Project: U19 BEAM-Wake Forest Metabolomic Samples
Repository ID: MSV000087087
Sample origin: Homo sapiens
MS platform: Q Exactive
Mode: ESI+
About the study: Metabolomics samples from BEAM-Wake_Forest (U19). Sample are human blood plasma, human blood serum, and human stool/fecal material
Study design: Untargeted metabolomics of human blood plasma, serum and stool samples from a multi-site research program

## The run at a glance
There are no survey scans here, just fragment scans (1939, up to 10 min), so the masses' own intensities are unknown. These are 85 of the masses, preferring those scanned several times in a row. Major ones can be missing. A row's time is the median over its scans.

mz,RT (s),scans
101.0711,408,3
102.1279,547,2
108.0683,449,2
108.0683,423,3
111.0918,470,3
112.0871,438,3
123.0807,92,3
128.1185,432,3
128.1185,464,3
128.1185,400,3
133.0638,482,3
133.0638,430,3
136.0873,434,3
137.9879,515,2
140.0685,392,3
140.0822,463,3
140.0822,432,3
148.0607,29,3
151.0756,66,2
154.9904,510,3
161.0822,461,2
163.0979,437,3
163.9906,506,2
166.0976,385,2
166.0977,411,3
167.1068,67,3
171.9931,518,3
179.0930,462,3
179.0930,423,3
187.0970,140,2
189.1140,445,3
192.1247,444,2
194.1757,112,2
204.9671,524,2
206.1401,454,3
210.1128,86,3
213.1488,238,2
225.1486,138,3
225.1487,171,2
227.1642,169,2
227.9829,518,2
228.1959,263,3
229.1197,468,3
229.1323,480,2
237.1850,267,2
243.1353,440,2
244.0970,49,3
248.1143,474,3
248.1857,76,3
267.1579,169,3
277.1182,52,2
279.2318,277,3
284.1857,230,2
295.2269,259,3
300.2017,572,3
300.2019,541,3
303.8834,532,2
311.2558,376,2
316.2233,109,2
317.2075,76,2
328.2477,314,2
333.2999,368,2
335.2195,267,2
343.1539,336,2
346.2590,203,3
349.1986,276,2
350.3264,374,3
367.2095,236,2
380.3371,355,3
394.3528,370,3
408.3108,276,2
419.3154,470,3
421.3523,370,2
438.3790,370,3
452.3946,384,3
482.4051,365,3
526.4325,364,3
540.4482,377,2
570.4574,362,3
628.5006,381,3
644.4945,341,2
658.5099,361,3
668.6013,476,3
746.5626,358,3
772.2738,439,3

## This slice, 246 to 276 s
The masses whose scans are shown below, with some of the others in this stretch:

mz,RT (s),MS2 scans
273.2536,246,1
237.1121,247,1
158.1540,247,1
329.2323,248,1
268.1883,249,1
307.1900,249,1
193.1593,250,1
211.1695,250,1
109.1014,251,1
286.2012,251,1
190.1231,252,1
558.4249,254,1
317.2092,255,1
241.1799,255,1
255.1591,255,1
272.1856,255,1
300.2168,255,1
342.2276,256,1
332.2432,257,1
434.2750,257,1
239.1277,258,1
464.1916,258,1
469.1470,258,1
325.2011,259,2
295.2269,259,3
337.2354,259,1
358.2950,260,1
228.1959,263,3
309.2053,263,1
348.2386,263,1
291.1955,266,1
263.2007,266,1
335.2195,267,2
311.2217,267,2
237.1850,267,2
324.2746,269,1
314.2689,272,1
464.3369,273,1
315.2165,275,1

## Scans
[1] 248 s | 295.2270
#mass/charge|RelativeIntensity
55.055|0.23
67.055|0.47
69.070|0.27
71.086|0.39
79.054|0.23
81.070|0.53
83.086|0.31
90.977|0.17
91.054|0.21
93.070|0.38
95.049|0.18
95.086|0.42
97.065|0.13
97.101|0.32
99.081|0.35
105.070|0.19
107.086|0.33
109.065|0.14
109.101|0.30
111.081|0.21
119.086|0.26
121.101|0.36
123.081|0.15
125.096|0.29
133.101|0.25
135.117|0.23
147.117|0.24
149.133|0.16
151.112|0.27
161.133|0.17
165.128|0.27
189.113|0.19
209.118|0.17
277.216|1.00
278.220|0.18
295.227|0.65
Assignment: Composition C18H31O3+; not identified further. (p = 1.00).
Peak formulas, by exact mass: m/z 55.055 C4H7+ | m/z 67.055 C5H7+ | m/z 69.070 C5H9+ | m/z 71.086 C5H11+ | m/z 79.054 C6H7+ | m/z 81.070 C6H9+ | m/z 83.086 C6H11+ | m/z 91.054 C7H7+ | m/z 93.070 C7H9+ | m/z 95.049 C6H7O+ | m/z 95.086 C7H11+ | m/z 97.065 C6H9O+ (C12H22O2 lost) | m/z 97.101 C7H13+ (C11H18O3 lost) | m/z 99.081 C6H11O+ (C12H20O2 lost) | m/z 105.070 C8H9+ (C10H22O3 lost) | m/z 107.086 C8H11+ (C10H20O3 lost) | m/z 109.065 C7H9O+ (C11H22O2 lost) | m/z 109.101 C8H13+ (C10H18O3 lost) | m/z 111.081 C7H11O+ (C11H20O2 lost) | m/z 119.086 C9H11+ (C9H20O3 lost) | m/z 121.101 C9H13+ (C9H18O3 lost) | m/z 123.081 C8H11O+ (C10H20O2 lost) | m/z 125.096 C8H13O+ (C10H18O2 lost) | m/z 133.101 C10H13+ (C8H18O3 lost) | m/z 135.117 C10H15+ (C8H16O3 lost) | m/z 147.117 C11H15+ (C7H16O3 lost) | m/z 149.133 C11H17+ (C7H14O3 lost) | m/z 151.112 C10H15O+ (C8H16O2 lost) | m/z 161.133 C12H17+ (C6H14O3 lost) | m/z 165.128 C11H17O+ (C7H14O2 lost) | m/z 209.118 C12H17O3+ (C6H14 lost) | m/z 277.216 C18H29O2+ (H2O lost) | m/z 295.227 C18H31O3+ (precursor)

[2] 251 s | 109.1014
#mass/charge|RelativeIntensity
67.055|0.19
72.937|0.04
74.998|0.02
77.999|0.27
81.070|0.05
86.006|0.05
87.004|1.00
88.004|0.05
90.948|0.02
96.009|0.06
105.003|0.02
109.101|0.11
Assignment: Composition C8H13+; not identified further. Possibly formed in the source. Some main peaks are unassigned, so the spectrum may be mixed.

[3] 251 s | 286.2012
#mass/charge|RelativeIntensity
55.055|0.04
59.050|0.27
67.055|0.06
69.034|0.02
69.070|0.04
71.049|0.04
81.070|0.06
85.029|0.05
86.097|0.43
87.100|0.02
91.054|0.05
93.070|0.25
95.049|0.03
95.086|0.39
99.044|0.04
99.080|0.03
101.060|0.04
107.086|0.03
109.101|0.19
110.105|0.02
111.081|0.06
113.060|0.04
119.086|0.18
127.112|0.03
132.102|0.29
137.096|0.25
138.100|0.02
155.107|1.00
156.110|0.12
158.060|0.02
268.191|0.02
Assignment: Composition C15H28NO4+; not identified further. (p = 1.00). Class: Carboxylic acids and derivatives.
Peak formulas, by exact mass: m/z 59.050 C3H7O+ | m/z 67.055 C5H7+ | m/z 81.070 C6H9+ | m/z 85.029 C4H5O2+ | m/z 86.097 C5H12N+ | m/z 91.054 C7H7+ | m/z 93.070 C7H9+ (C8H19NO4 lost) | m/z 95.086 C7H11+ (C8H17NO4 lost) | m/z 99.044 C5H7O2+ (C10H21NO2 lost) | m/z 101.060 C5H9O2+ (C10H19NO2 lost) | m/z 109.101 C8H13+ (C7H15NO4 lost) | m/z 111.081 C7H11O+ (C8H17NO3 lost) | m/z 119.086 C9H11+ | m/z 132.102 C6H14NO2+ (C9H14O2 lost) | m/z 137.096 C9H13O+ (C6H15NO3 lost) | m/z 155.107 C9H15O2+ (C6H13NO2 lost)

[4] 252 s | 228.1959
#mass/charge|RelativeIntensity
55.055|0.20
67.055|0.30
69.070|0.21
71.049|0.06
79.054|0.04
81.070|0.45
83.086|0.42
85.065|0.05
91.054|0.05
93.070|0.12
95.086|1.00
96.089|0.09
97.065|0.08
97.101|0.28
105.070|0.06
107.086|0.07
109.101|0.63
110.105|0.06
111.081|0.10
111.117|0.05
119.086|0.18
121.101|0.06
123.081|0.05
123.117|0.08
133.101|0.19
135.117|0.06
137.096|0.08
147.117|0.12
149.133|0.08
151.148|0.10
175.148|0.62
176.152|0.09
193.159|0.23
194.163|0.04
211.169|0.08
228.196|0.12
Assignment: Composition C13H26NO2+; not identified further. (p = 1.00). Class: Fatty Acyls.
Peak formulas, by exact mass: m/z 55.055 C4H7+ (C9H19NO2 lost) | m/z 67.055 C5H7+ (C8H19NO2 lost) | m/z 69.070 C5H9+ (C8H17NO2 lost) | m/z 71.049 C4H7O+ (C9H19NO lost) | m/z 79.054 C6H7+ | m/z 81.070 C6H9+ (C7H17NO2 lost) | m/z 83.086 C6H11+ (C7H15NO2 lost) | m/z 85.065 C5H9O+ (C8H17NO lost) | m/z 91.054 C7H7+ | m/z 93.070 C7H9+ | m/z 95.086 C7H11+ (C6H15NO2 lost) | m/z 97.065 C6H9O+ (C7H17NO lost) | m/z 97.101 C7H13+ (C6H13NO2 lost) | m/z 105.070 C8H9+ | m/z 107.086 C8H11+ | m/z 109.101 C8H13+ (C5H13NO2 lost) | m/z 111.081 C7H11O+ (C6H15NO lost) | m/z 111.117 C8H15+ (C5H11NO2 lost) | m/z 119.086 C9H11+ | m/z 121.101 C9H13+ | m/z 123.081 C8H11O+ | m/z 123.117 C9H15+ (C4H11NO2 lost) | m/z 133.101 C10H13+ | m/z 135.117 C10H15+ | m/z 147.117 C11H15+ | m/z 149.133 C11H17+ | m/z 151.148 C11H19+ (C2H7NO2 lost) | m/z 175.148 C13H19+ (2 H2O + NH3 lost) | m/z 193.159 C13H21O+ (H2O + NH3 lost) | m/z 211.169 C13H23O2+ (NH3 lost) | m/z 228.196 C13H26NO2+ (precursor)

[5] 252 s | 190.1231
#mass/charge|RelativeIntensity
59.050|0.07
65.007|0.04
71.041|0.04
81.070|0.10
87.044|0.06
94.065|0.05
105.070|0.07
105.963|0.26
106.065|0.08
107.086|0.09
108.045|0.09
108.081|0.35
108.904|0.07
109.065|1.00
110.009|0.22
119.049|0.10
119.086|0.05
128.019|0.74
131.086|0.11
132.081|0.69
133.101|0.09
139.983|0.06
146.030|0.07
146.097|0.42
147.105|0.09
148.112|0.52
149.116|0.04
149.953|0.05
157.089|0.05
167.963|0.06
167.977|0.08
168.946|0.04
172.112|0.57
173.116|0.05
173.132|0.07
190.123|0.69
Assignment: Ion C12H16NO+, likely [M+H]+ of C12H15NO; structure open. (p = 0.87).
Peak formulas, by exact mass: m/z 59.050 C3H7O+ (C9H9N lost) | m/z 81.070 C6H9+ (C6H7NO lost) | m/z 94.065 C6H8N+ (C6H8O lost) | m/z 105.070 C8H9+ (C4H7NO lost) | m/z 106.065 C7H8N+ (C5H8O lost) | m/z 107.086 C8H11+ (C4H5NO lost) | m/z 108.045 C6H6NO+ (C6H10 lost) | m/z 108.081 C7H10N+ (C5H6O lost) | m/z 109.065 C7H9O+ (C5H7N lost) | m/z 119.049 C8H7O+ (C4H9N lost) | m/z 119.086 C9H11+ (C3H5NO lost) | m/z 131.086 C10H11+ (C2H5NO lost) | m/z 132.081 C9H10N+ (C3H6O lost) | m/z 133.101 C10H13+ (C2H3NO lost) | m/z 146.097 C10H12N+ (C2H4O lost) | m/z 148.112 C10H14N+ (C2H2O lost) | m/z 172.112 C12H14N+ (H2O lost) | m/z 190.123 C12H16NO+ (precursor)

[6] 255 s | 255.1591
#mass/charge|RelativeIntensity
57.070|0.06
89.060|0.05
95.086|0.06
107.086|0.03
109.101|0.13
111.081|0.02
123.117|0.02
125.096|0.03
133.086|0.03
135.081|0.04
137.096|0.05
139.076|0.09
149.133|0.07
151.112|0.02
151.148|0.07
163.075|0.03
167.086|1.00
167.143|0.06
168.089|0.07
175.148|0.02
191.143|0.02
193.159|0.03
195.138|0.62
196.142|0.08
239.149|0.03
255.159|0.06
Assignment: Composition C14H23O4+; not identified further. Possibly formed in the source. (p = 0.97).
Peak formulas, by exact mass: m/z 57.070 C4H9+ (C10H14O4 lost) | m/z 95.086 C7H11+ (C7H12O4 lost) | m/z 109.101 C8H13+ (C6H10O4 lost) | m/z 137.096 C9H13O+ (C5H10O3 lost) | m/z 139.076 C8H11O2+ (C6H12O2 lost) | m/z 149.133 C11H17+ (C3H6O4 lost) | m/z 151.148 C11H19+ (C3H4O4 lost) | m/z 167.086 C13H11+ | m/z 167.143 C11H19O+ (C3H4O3 lost) | m/z 195.138 C12H19O2+ (C2H4O2 lost) | m/z 255.159 C14H23O4+ (precursor)

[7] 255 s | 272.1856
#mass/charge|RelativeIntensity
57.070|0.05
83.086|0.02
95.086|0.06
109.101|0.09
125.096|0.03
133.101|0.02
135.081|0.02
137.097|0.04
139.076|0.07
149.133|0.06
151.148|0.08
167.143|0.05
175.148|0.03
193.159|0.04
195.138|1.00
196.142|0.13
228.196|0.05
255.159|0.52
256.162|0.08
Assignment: Composition C14H26NO4+; not identified further. (p = 1.00).
Peak formulas, by exact mass: m/z 57.070 C4H9+ | m/z 95.086 C7H11+ (C7H15NO4 lost) | m/z 109.101 C8H13+ (C6H13NO4 lost) | m/z 137.097 C9H13O+ (C5H13NO3 lost) | m/z 139.076 C8H11O2+ (C6H15NO2 lost) | m/z 149.133 C11H17+ (C3H9NO4 lost) | m/z 151.148 C11H19+ (C3H7NO4 lost) | m/z 167.143 C11H19O+ (C3H7NO3 lost) | m/z 195.138 C12H19O2+ (C2H7NO2 lost) | m/z 228.196 C13H26NO2+ (CO2 lost) | m/z 255.159 C14H23O4+ (NH3 lost)

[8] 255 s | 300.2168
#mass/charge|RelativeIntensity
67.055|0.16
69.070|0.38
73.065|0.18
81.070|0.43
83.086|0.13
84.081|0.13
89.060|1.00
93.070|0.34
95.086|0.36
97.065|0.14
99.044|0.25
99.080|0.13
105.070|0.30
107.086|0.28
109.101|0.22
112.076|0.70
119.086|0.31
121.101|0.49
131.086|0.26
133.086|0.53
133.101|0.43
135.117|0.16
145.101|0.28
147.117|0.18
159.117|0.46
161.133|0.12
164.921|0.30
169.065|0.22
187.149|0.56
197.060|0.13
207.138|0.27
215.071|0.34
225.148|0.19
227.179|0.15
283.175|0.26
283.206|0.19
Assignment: Composition C16H30NO4+; not identified further. (p = 0.99).
Peak formulas, by exact mass: m/z 67.055 C5H7+ | m/z 69.070 C5H9+ | m/z 73.065 C4H9O+ | m/z 81.070 C6H9+ | m/z 83.086 C6H11+ | m/z 93.070 C7H9+ | m/z 95.086 C7H11+ | m/z 97.065 C6H9O+ | m/z 99.044 C5H7O2+ | m/z 99.080 C6H11O+ | m/z 105.070 C8H9+ | m/z 107.086 C8H11+ (C8H19NO4 lost) | m/z 109.101 C8H13+ (C8H17NO4 lost) | m/z 119.086 C9H11+ | m/z 121.101 C9H13+ (C7H17NO4 lost) | m/z 131.086 C10H11+ | m/z 133.101 C10H13+ | m/z 135.117 C10H15+ (C6H15NO4 lost) | m/z 145.101 C11H13+ | m/z 147.117 C11H15+ | m/z 159.117 C12H15+ | m/z 161.133 C12H17+ | m/z 187.149 C14H19+ | m/z 207.138 C13H19O2+ | m/z 225.148 C13H21O3+ (C3H9NO lost)

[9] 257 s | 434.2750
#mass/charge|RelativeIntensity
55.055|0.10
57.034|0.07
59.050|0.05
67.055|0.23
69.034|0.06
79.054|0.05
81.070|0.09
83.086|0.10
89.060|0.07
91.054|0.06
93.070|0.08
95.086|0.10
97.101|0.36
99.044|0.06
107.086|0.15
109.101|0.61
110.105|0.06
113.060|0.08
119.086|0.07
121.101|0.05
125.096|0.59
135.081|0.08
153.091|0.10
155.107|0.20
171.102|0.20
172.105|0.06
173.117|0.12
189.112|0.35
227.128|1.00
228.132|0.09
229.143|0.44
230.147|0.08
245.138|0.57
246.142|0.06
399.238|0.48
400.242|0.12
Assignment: Ion C21H40NO8+, likely [M+NH4]+ of C21H36O8; structure open. (p = 0.98).
Peak formulas, by exact mass: m/z 55.055 C4H7+ | m/z 57.034 C3H5O+ | m/z 59.050 C3H7O+ | m/z 67.055 C5H7+ | m/z 69.034 C4H5O+ | m/z 79.054 C6H7+ | m/z 81.070 C6H9+ | m/z 83.086 C6H11+ | m/z 89.060 C4H9O2+ | m/z 91.054 C7H7+ | m/z 93.070 C7H9+ | m/z 95.086 C7H11+ | m/z 97.101 C7H13+ | m/z 99.044 C5H7O2+ | m/z 107.086 C8H11+ | m/z 109.101 C8H13+ | m/z 113.060 C6H9O2+ | m/z 119.086 C9H11+ | m/z 121.101 C9H13+ | m/z 125.096 C8H13O+ | m/z 135.081 C9H11O+ | m/z 153.091 C9H13O2+ | m/z 155.107 C9H15O2+ | m/z 171.102 C9H15O3+ | m/z 173.117 C9H17O3+ | m/z 189.112 C9H17O4+ | m/z 227.128 C12H19O4+ | m/z 229.143 C12H21O4+ | m/z 245.138 C12H21O5+ (C9H19NO3 lost) | m/z 399.238 C21H35O7+ (H2O + NH3 lost)

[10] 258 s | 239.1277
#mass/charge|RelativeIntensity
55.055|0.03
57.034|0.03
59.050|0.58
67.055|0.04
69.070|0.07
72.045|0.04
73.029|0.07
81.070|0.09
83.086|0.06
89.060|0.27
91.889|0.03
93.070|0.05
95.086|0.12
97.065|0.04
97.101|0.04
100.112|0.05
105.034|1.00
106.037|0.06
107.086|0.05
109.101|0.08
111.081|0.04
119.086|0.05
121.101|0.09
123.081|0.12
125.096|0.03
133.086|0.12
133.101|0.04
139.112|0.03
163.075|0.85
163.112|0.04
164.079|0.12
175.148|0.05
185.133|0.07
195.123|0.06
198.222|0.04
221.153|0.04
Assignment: Ion C13H19O4+, likely [M+H]+ of C13H18O4; structure open. (p = 0.94). Class: Benzene and substituted derivatives.
Peak formulas, by exact mass: m/z 59.050 C3H7O+ (C10H12O3 lost) | m/z 67.055 C5H7+ (C8H12O4 lost) | m/z 69.070 C5H9+ (C8H10O4 lost) | m/z 73.029 C3H5O2+ (C10H14O2 lost) | m/z 81.070 C6H9+ (C7H10O4 lost) | m/z 83.086 C6H11+ (C7H8O4 lost) | m/z 89.060 C4H9O2+ (C9H10O2 lost) | m/z 93.070 C7H9+ (C6H10O4 lost) | m/z 95.086 C7H11+ (C6H8O4 lost) | m/z 97.065 C6H9O+ (C7H10O3 lost) | m/z 105.034 C7H5O+ (C6H14O3 lost) | m/z 107.086 C8H11+ (C5H8O4 lost) | m/z 109.101 C8H13+ (C5H6O4 lost) | m/z 111.081 C7H11O+ (C6H8O3 lost) | m/z 119.086 C9H11+ (C4H8O4 lost) | m/z 121.101 C9H13+ (C4H6O4 lost) | m/z 123.081 C8H11O+ (C5H8O3 lost) | m/z 133.086 C6H13O3+ (C7H6O lost) | m/z 163.075 C10H11O2+ (C3H8O2 lost)

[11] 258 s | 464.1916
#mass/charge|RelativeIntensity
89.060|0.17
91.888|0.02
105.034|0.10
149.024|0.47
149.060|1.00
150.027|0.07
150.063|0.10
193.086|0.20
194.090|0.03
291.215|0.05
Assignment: Ion C23H30NO9+, likely [M+NH4]+ of C23H26O9; structure open. (p = 0.98). Class: Benzene and substituted derivatives.
Candidates for C23H26O9 [M+NH4]+, with the chance of each: O=C(OCCOCCOC(=O)c1ccccc1C(=O)OCCOCCO)c1ccccc1 (in silico) (0.23) | something else (0.77)
Peak formulas, by exact mass: m/z 89.060 C4H9O2+ | m/z 105.034 C7H5O+ | m/z 149.024 C8H5O3+ | m/z 149.060 C9H9O2+ | m/z 193.086 C11H13O3+

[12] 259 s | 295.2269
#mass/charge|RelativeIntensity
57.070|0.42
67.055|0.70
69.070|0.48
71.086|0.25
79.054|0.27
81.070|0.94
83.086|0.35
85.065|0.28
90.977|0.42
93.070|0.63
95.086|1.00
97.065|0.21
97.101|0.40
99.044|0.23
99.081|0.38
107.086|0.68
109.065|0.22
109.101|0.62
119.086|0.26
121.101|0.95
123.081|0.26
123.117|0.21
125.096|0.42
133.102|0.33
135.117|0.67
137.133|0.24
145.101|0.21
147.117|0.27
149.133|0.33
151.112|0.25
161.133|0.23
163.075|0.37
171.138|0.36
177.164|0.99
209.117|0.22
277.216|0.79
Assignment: Composition C18H31O3+; not identified further. (p = 1.00).
Peak formulas, by exact mass: m/z 57.070 C4H9+ | m/z 67.055 C5H7+ | m/z 69.070 C5H9+ | m/z 71.086 C5H11+ | m/z 79.054 C6H7+ | m/z 81.070 C6H9+ | m/z 83.086 C6H11+ | m/z 85.065 C5H9O+ | m/z 93.070 C7H9+ | m/z 95.086 C7H11+ | m/z 97.065 C6H9O+ (C12H22O2 lost) | m/z 97.101 C7H13+ (C11H18O3 lost) | m/z 99.044 C5H7O2+ (C13H24O lost) | m/z 99.081 C6H11O+ (C12H20O2 lost) | m/z 107.086 C8H11+ (C10H20O3 lost) | m/z 109.065 C7H9O+ (C11H22O2 lost) | m/z 109.101 C8H13+ (C10H18O3 lost) | m/z 119.086 C9H11+ (C9H20O3 lost) | m/z 121.101 C9H13+ (C9H18O3 lost) | m/z 123.081 C8H11O+ (C10H20O2 lost) | m/z 123.117 C9H15+ (C9H16O3 lost) | m/z 125.096 C8H13O+ (C10H18O2 lost) | m/z 133.102 C10H13+ (C8H18O3 lost) | m/z 135.117 C10H15+ (C8H16O3 lost) | m/z 137.133 C10H17+ (C8H14O3 lost) | m/z 145.101 C11H13+ | m/z 147.117 C11H15+ (C7H16O3 lost) | m/z 149.133 C11H17+ (C7H14O3 lost) | m/z 151.112 C10H15O+ (C8H16O2 lost) | m/z 161.133 C12H17+ (C6H14O3 lost) | m/z 171.138 C10H19O2+ (C8H12O lost) | m/z 177.164 C13H21+ (C5H10O3 lost) | m/z 209.117 C12H17O3+ (C6H14 lost) | m/z 277.216 C18H29O2+ (H2O lost)

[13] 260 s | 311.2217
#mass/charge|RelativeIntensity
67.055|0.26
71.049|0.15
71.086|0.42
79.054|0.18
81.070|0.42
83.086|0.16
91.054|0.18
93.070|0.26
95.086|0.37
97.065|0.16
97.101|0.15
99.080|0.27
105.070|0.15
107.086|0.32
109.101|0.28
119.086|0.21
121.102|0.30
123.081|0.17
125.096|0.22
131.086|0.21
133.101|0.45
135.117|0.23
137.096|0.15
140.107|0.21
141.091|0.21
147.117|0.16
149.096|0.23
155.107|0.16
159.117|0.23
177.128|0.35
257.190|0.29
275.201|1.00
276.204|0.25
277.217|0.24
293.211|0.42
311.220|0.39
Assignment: Composition C18H31O4+; not identified further. (p = 1.00).
Peak formulas, by exact mass: m/z 67.055 C5H7+ | m/z 71.049 C4H7O+ | m/z 71.086 C5H11+ | m/z 79.054 C6H7+ | m/z 81.070 C6H9+ | m/z 83.086 C6H11+ | m/z 91.054 C7H7+ | m/z 93.070 C7H9+ | m/z 95.086 C7H11+ | m/z 97.065 C6H9O+ | m/z 97.101 C7H13+ | m/z 99.080 C6H11O+ | m/z 105.070 C8H9+ | m/z 107.086 C8H11+ | m/z 109.101 C8H13+ | m/z 119.086 C9H11+ (C9H20O4 lost) | m/z 121.102 C9H13+ (C9H18O4 lost) | m/z 123.081 C8H11O+ (C10H20O3 lost) | m/z 125.096 C8H13O+ (C10H18O3 lost) | m/z 131.086 C10H11+ | m/z 133.101 C10H13+ (C8H18O4 lost) | m/z 135.117 C10H15+ (C8H16O4 lost) | m/z 137.096 C9H13O+ (C9H18O3 lost) | m/z 141.091 C8H13O2+ (C10H18O2 lost) | m/z 147.117 C11H15+ (C7H16O4 lost) | m/z 149.096 C10H13O+ (C8H18O3 lost) | m/z 155.107 C9H15O2+ (C9H16O2 lost) | m/z 159.117 C12H15+ | m/z 177.128 C12H17O+ (C6H14O3 lost) | m/z 257.190 C18H25O+ (3 H2O lost) | m/z 275.201 C18H27O2+ (2 H2O lost) | m/z 293.211 C18H29O3+ (H2O lost) | m/z 311.220 C18H31O4+ (precursor)

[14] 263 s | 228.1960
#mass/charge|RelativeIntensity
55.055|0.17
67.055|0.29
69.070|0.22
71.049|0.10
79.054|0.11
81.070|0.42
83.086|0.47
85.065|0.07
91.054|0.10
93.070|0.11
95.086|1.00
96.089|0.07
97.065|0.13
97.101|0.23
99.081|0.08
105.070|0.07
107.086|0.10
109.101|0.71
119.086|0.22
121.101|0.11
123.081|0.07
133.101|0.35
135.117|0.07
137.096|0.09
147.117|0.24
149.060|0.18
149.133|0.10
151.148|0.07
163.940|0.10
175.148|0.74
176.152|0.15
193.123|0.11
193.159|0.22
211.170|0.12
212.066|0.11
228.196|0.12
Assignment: Composition C13H26NO2+; not identified further. (p = 1.00). Class: Fatty Acyls.
Peak formulas, by exact mass: m/z 55.055 C4H7+ (C9H19NO2 lost) | m/z 67.055 C5H7+ (C8H19NO2 lost) | m/z 69.070 C5H9+ (C8H17NO2 lost) | m/z 71.049 C4H7O+ (C9H19NO lost) | m/z 79.054 C6H7+ | m/z 81.070 C6H9+ (C7H17NO2 lost) | m/z 83.086 C6H11+ (C7H15NO2 lost) | m/z 85.065 C5H9O+ (C8H17NO lost) | m/z 91.054 C7H7+ | m/z 93.070 C7H9+ | m/z 95.086 C7H11+ (C6H15NO2 lost) | m/z 97.065 C6H9O+ (C7H17NO lost) | m/z 97.101 C7H13+ (C6H13NO2 lost) | m/z 99.081 C6H11O+ (C7H15NO lost) | m/z 105.070 C8H9+ | m/z 107.086 C8H11+ | m/z 109.101 C8H13+ (C5H13NO2 lost) | m/z 119.086 C9H11+ | m/z 121.101 C9H13+ | m/z 123.081 C8H11O+ | m/z 133.101 C10H13+ | m/z 135.117 C10H15+ | m/z 147.117 C11H15+ | m/z 149.133 C11H17+ | m/z 151.148 C11H19+ (C2H7NO2 lost) | m/z 175.148 C13H19+ (2 H2O + NH3 lost) | m/z 193.159 C13H21O+ (H2O + NH3 lost) | m/z 211.170 C13H23O2+ (NH3 lost) | m/z 228.196 C13H26NO2+ (precursor)

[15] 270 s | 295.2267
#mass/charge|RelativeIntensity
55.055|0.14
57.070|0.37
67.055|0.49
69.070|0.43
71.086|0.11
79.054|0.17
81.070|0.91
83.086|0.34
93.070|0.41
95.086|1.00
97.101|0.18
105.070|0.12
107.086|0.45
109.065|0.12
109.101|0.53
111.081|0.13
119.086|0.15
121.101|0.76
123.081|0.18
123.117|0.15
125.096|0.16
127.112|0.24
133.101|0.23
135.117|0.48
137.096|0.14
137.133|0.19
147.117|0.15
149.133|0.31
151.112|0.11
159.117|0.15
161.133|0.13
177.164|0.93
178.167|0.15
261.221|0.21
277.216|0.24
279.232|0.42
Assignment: Ion C18H31O3+, likely [M+H]+ of C18H30O3; structure open. (p = 0.79).
Peak formulas, by exact mass: m/z 55.055 C4H7+ | m/z 57.070 C4H9+ | m/z 67.055 C5H7+ | m/z 69.070 C5H9+ | m/z 71.086 C5H11+ | m/z 79.054 C6H7+ | m/z 81.070 C6H9+ | m/z 83.086 C6H11+ | m/z 93.070 C7H9+ | m/z 95.086 C7H11+ | m/z 97.101 C7H13+ (C11H18O3 lost) | m/z 105.070 C8H9+ (C10H22O3 lost) | m/z 107.086 C8H11+ (C10H20O3 lost) | m/z 109.065 C7H9O+ (C11H22O2 lost) | m/z 109.101 C8H13+ (C10H18O3 lost) | m/z 111.081 C7H11O+ (C11H20O2 lost) | m/z 119.086 C9H11+ (C9H20O3 lost) | m/z 121.101 C9H13+ (C9H18O3 lost) | m/z 123.081 C8H11O+ (C10H20O2 lost) | m/z 123.117 C9H15+ (C9H16O3 lost) | m/z 125.096 C8H13O+ (C10H18O2 lost) | m/z 127.112 C8H15O+ (C10H16O2 lost) | m/z 133.101 C10H13+ (C8H18O3 lost) | m/z 135.117 C10H15+ (C8H16O3 lost) | m/z 137.096 C9H13O+ (C9H18O2 lost) | m/z 137.133 C10H17+ (C8H14O3 lost) | m/z 147.117 C11H15+ (C7H16O3 lost) | m/z 149.133 C11H17+ (C7H14O3 lost) | m/z 151.112 C10H15O+ (C8H16O2 lost) | m/z 159.117 C12H15+ | m/z 161.133 C12H17+ (C6H14O3 lost) | m/z 177.164 C13H21+ (C5H10O3 lost) | m/z 277.216 C18H29O2+ (H2O lost)

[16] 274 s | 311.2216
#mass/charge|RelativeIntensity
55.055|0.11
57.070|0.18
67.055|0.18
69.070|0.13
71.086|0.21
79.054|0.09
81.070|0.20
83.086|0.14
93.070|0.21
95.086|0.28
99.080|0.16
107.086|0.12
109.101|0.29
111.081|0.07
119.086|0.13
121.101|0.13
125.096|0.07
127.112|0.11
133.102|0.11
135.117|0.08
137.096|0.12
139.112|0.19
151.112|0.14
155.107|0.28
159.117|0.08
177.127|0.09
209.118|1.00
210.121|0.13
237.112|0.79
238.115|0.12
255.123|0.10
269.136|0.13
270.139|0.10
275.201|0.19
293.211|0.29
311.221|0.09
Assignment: Composition C18H31O4+; not identified further. (p = 0.99).
Peak formulas, by exact mass: m/z 55.055 C4H7+ | m/z 57.070 C4H9+ | m/z 67.055 C5H7+ | m/z 69.070 C5H9+ | m/z 71.086 C5H11+ | m/z 79.054 C6H7+ | m/z 81.070 C6H9+ | m/z 83.086 C6H11+ | m/z 93.070 C7H9+ | m/z 95.086 C7H11+ | m/z 99.080 C6H11O+ | m/z 107.086 C8H11+ | m/z 109.101 C8H13+ | m/z 111.081 C7H11O+ | m/z 119.086 C9H11+ (C9H20O4 lost) | m/z 121.101 C9H13+ (C9H18O4 lost) | m/z 125.096 C8H13O+ (C10H18O3 lost) | m/z 127.112 C8H15O+ (C10H16O3 lost) | m/z 133.102 C10H13+ (C8H18O4 lost) | m/z 135.117 C10H15+ (C8H16O4 lost) | m/z 137.096 C9H13O+ (C9H18O3 lost) | m/z 139.112 C9H15O+ (C9H16O3 lost) | m/z 151.112 C10H15O+ (C8H16O3 lost) | m/z 155.107 C9H15O2+ (C9H16O2 lost) | m/z 159.117 C12H15+ | m/z 177.127 C12H17O+ (C6H14O3 lost) | m/z 209.118 C12H17O3+ (C6H14O lost) | m/z 275.201 C18H27O2+ (2 H2O lost) | m/z 293.211 C18H29O3+ (H2O lost) | m/z 311.221 C18H31O4+ (precursor)

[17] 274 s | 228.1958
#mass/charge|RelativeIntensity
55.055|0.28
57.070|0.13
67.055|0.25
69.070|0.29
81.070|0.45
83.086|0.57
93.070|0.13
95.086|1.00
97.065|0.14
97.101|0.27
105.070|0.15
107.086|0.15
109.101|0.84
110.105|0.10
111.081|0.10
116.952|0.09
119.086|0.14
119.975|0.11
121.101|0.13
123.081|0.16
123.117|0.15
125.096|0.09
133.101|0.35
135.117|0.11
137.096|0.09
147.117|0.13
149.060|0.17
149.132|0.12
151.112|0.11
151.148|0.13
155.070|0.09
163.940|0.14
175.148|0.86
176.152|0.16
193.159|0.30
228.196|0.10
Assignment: Composition C13H26NO2+; not identified further. (p = 1.00). Class: Fatty Acyls.
Peak formulas, by exact mass: m/z 55.055 C4H7+ (C9H19NO2 lost) | m/z 57.070 C4H9+ (C9H17NO2 lost) | m/z 67.055 C5H7+ (C8H19NO2 lost) | m/z 69.070 C5H9+ (C8H17NO2 lost) | m/z 81.070 C6H9+ (C7H17NO2 lost) | m/z 83.086 C6H11+ (C7H15NO2 lost) | m/z 93.070 C7H9+ | m/z 95.086 C7H11+ (C6H15NO2 lost) | m/z 97.065 C6H9O+ (C7H17NO lost) | m/z 97.101 C7H13+ (C6H13NO2 lost) | m/z 105.070 C8H9+ | m/z 107.086 C8H11+ | m/z 109.101 C8H13+ (C5H13NO2 lost) | m/z 111.081 C7H11O+ (C6H15NO lost) | m/z 119.086 C9H11+ | m/z 121.101 C9H13+ | m/z 123.081 C8H11O+ | m/z 123.117 C9H15+ (C4H11NO2 lost) | m/z 125.096 C8H13O+ (C5H13NO lost) | m/z 133.101 C10H13+ | m/z 135.117 C10H15+ | m/z 147.117 C11H15+ | m/z 149.132 C11H17+ | m/z 151.112 C10H15O+ | m/z 151.148 C11H19+ (C2H7NO2 lost) | m/z 175.148 C13H19+ (2 H2O + NH3 lost) | m/z 193.159 C13H21O+ (H2O + NH3 lost) | m/z 228.196 C13H26NO2+ (precursor)

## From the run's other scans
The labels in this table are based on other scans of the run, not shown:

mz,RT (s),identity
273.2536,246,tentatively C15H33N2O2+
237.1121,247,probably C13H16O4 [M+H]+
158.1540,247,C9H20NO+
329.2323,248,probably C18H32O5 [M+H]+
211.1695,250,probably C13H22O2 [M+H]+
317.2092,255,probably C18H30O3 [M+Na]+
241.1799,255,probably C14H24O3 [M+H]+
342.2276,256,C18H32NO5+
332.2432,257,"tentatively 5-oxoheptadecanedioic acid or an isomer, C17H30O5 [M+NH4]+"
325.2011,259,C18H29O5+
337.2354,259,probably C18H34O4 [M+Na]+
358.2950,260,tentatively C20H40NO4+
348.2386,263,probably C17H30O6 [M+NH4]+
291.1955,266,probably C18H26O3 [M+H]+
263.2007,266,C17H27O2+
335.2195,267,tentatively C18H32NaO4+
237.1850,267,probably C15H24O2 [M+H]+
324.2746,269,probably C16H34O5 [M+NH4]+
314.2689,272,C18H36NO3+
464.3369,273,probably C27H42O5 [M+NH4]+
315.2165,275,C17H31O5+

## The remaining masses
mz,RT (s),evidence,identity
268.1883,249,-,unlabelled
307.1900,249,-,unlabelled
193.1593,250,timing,probably [M+H-H2O]+ of the molecule that gives 211.1695 (C13H22O2)
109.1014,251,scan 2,probably C8H13+ (the spectrum may be mixed)
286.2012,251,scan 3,C15H28NO4+
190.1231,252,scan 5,probably C12H15NO [M+H]+
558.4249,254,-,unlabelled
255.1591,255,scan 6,C14H23O4+
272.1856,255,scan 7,C14H26NO4+
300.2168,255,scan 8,C16H30NO4+
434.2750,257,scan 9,probably C21H36O8 [M+NH4]+
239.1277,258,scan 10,probably C13H18O4 [M+H]+
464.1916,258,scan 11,probably C23H26O9 [M+NH4]+
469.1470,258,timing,probably [M+Na]+ of the molecule that gives 464.1916 (C23H26O9)
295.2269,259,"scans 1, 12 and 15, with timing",probably [M+H]+ of the molecule that gives 317.2092 (C18H30O3)
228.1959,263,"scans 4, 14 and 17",C13H26NO2+
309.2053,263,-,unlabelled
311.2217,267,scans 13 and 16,C18H31O4+

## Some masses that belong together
- At 250 s, 2 masses probably come from one molecule, C13H22O2: 211.1695 [M+H]+ and 193.1593 [M+H-H2O]+.
- At 255 s, 2 masses probably come from one molecule, C18H30O3: 317.2092 [M+Na]+ and 295.2269 [M+H]+.
- At 258 s, 2 masses probably come from one molecule, C23H26O9: 464.1916 [M+NH4]+ and 469.1470 [M+Na]+.